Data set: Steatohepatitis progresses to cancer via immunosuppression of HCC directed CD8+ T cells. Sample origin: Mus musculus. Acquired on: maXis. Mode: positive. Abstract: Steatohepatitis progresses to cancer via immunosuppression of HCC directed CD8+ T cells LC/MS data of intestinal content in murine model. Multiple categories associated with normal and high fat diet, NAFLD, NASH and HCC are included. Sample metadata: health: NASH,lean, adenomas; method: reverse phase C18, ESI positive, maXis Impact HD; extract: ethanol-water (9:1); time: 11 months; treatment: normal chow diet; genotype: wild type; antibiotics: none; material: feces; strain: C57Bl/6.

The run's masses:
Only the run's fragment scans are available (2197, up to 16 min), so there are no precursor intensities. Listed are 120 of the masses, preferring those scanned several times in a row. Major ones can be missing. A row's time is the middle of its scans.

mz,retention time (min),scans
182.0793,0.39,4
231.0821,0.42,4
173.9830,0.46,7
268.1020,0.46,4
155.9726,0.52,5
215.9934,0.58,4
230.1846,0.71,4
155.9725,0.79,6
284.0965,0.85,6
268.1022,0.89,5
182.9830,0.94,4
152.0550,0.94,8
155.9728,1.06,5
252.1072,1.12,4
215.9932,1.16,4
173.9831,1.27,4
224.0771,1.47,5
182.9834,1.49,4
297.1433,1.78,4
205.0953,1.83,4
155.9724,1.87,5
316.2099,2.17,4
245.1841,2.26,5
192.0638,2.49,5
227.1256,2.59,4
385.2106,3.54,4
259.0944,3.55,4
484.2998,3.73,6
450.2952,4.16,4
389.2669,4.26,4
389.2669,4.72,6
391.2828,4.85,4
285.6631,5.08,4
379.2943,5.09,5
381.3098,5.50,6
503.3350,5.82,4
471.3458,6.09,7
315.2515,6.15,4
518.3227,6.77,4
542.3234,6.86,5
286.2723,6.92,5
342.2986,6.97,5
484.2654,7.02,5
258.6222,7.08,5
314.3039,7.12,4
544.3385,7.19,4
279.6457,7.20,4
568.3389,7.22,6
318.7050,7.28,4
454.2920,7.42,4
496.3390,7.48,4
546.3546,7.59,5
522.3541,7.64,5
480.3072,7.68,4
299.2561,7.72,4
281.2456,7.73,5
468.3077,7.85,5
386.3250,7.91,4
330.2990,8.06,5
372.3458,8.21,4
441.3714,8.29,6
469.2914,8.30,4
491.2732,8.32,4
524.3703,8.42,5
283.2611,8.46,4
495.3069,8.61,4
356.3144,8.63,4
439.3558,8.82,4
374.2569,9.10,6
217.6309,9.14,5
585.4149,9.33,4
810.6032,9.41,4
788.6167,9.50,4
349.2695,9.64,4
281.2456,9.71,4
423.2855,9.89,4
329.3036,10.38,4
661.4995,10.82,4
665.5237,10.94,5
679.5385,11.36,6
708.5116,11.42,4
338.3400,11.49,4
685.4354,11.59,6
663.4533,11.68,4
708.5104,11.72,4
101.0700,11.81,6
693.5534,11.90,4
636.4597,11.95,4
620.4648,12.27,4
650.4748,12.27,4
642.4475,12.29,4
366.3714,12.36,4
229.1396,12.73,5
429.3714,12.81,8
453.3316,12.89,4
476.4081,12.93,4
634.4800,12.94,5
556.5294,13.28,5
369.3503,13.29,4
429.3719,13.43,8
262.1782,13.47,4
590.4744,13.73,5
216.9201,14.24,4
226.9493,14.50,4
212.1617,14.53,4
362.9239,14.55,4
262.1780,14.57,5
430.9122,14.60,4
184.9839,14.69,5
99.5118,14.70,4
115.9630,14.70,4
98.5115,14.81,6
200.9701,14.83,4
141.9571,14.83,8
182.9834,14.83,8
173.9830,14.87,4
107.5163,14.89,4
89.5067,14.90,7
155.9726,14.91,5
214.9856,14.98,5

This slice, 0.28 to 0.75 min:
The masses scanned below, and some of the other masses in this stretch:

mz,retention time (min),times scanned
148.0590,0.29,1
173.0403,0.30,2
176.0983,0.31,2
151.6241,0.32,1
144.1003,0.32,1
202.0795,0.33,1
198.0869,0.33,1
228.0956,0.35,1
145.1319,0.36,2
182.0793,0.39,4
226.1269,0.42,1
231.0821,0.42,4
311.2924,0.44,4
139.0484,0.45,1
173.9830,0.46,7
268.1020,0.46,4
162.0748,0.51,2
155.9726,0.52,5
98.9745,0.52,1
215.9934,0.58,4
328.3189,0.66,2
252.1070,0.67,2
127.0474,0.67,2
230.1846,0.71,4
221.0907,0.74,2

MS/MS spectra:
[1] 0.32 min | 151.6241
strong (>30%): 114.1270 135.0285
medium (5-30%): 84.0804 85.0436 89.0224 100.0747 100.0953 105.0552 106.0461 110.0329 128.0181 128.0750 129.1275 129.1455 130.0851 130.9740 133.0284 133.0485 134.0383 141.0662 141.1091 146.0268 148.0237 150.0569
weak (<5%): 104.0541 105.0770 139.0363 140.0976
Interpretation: Unassigned.

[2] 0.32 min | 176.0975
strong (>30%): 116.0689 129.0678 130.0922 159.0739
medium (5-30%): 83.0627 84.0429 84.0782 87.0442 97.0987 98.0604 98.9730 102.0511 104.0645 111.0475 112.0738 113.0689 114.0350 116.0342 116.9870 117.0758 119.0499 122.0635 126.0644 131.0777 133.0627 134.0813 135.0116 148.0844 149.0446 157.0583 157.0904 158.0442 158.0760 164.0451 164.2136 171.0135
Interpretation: Neutral losses: CH2O2 to 130.0922.

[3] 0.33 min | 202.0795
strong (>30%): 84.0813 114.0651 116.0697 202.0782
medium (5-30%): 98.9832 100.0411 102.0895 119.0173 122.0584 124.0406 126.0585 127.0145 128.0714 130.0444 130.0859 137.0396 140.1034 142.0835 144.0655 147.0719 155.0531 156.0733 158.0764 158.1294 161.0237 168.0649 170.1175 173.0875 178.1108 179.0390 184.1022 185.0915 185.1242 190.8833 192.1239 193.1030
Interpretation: Neutral losses: CH2O2 to 156.0733. Low-mass fragments fit 116.0697 C5H10NO2+.

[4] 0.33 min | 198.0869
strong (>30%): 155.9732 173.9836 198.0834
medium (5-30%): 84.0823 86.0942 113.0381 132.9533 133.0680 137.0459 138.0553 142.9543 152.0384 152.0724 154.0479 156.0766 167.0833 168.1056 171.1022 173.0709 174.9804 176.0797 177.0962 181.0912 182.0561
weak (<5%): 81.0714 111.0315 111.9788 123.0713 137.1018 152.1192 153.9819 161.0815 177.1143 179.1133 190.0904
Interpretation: Ion formula probably C6H13N3NaO3+. A better scan would help confirm this.

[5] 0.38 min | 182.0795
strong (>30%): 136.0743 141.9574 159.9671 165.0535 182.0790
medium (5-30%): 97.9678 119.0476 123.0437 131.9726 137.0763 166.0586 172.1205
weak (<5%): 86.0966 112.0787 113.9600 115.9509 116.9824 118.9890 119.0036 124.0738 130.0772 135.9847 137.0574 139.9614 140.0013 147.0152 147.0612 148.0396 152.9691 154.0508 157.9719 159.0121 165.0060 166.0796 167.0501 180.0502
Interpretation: Neutral losses: NH3 to 165.0535, CH2O2 to 136.0743.

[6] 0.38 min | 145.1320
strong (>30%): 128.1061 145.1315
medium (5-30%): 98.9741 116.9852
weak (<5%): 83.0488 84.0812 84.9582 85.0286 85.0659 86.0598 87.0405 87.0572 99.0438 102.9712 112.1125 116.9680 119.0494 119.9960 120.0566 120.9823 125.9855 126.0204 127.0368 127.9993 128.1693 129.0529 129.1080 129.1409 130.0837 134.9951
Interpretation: Neutral losses: NH3 to 128.1061. Low-mass fragments fit 86.0598 C4H8NO+. Formula candidates: C7H17N2O+, score 0.45.

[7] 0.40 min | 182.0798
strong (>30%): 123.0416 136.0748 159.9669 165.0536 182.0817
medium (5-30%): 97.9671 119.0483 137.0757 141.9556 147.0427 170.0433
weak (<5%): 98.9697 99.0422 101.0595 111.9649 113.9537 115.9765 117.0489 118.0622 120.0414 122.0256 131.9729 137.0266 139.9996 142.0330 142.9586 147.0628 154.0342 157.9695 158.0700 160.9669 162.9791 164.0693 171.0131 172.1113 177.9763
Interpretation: Neutral losses: NH3 to 165.0536, H2O + NH3 to 147.0427, CH2O2 to 136.0748.

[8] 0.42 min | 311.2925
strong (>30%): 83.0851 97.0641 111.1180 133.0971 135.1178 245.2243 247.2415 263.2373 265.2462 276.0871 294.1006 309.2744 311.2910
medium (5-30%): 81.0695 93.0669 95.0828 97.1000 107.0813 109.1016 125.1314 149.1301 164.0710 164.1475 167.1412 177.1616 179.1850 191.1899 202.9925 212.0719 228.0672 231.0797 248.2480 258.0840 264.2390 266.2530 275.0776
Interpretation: Ion formula probably C20H39O2+. Some main peaks are unassigned, so the spectrum may be mixed.

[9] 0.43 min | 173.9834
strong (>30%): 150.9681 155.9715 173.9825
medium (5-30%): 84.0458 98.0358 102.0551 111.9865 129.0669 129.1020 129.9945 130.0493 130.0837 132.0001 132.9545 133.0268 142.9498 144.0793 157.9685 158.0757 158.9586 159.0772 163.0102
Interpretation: Likely inorganic or metal-containing ion. A better scan would help confirm this.

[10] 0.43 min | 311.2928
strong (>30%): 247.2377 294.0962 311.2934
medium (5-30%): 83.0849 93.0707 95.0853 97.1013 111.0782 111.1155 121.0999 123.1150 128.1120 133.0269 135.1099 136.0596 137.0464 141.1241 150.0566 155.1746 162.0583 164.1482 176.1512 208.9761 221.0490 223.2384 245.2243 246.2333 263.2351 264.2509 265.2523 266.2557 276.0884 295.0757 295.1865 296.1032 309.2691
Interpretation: Ion formula probably C20H39O2+.

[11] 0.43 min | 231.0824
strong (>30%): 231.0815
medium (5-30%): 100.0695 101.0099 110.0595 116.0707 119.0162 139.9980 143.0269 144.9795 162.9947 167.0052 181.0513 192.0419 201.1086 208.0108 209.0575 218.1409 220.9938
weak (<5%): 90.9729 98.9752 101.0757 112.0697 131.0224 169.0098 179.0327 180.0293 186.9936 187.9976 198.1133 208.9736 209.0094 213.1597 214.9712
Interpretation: Ion formula probably C8H16NaO6+. This ion alone may not settle the call.

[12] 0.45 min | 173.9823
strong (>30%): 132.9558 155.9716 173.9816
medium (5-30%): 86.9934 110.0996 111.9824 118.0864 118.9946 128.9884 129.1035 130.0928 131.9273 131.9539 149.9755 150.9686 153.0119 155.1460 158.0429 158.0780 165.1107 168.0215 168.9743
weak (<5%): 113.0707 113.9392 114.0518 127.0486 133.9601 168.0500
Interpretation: Likely inorganic or metal-containing ion. A better scan would help confirm this.

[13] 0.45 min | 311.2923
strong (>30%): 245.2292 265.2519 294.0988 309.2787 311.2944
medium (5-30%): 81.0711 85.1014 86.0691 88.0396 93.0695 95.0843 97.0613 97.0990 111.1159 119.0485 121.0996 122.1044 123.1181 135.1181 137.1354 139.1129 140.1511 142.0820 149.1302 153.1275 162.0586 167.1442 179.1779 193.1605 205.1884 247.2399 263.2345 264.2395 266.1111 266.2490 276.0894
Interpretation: Tentatively the lipid FA 18:1 ethyl ester (C20H38O2, [M+H]+).

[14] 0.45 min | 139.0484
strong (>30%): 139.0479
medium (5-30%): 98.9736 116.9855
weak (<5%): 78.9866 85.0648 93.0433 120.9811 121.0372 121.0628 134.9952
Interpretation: Neutral losses: H2O to 121.0372, CH2O2 to 93.0433.

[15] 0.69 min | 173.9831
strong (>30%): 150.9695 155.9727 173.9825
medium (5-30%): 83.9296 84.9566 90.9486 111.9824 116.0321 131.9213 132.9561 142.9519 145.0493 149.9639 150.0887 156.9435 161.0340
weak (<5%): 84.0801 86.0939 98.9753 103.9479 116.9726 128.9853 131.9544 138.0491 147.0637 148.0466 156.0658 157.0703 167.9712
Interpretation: Likely inorganic or metal-containing ion.

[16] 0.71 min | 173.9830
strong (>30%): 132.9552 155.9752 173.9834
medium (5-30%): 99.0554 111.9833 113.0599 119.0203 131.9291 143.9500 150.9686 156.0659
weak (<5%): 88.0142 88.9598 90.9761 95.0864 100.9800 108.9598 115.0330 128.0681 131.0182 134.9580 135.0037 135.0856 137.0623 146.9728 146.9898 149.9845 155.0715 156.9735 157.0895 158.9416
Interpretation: Likely inorganic or metal-containing ion. A better scan would help confirm this.

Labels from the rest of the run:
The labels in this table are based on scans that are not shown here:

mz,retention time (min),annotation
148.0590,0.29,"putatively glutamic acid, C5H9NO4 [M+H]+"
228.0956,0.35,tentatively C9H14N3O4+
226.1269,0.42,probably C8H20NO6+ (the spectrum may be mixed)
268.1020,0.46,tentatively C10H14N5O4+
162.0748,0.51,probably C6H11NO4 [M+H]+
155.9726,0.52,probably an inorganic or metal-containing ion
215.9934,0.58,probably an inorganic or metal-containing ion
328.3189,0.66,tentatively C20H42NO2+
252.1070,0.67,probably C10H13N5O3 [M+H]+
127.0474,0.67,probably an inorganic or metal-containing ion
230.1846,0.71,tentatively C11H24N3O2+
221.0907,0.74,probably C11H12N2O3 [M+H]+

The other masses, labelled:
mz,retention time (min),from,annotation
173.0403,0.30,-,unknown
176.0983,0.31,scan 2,unknown
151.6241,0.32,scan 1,unknown
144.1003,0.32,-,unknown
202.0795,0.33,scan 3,unknown
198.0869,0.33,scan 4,tentatively C6H13N3NaO3+
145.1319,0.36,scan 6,unknown
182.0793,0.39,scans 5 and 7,unknown
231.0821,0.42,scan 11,tentatively C8H16NaO6+
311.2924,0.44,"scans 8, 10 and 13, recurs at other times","tentatively FA 18:1 ethyl ester, C20H38O2 [M+H]+ (perhaps background, or a peak's tail)"
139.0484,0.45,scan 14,unknown
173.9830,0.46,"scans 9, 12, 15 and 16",probably an inorganic or metal-containing ion
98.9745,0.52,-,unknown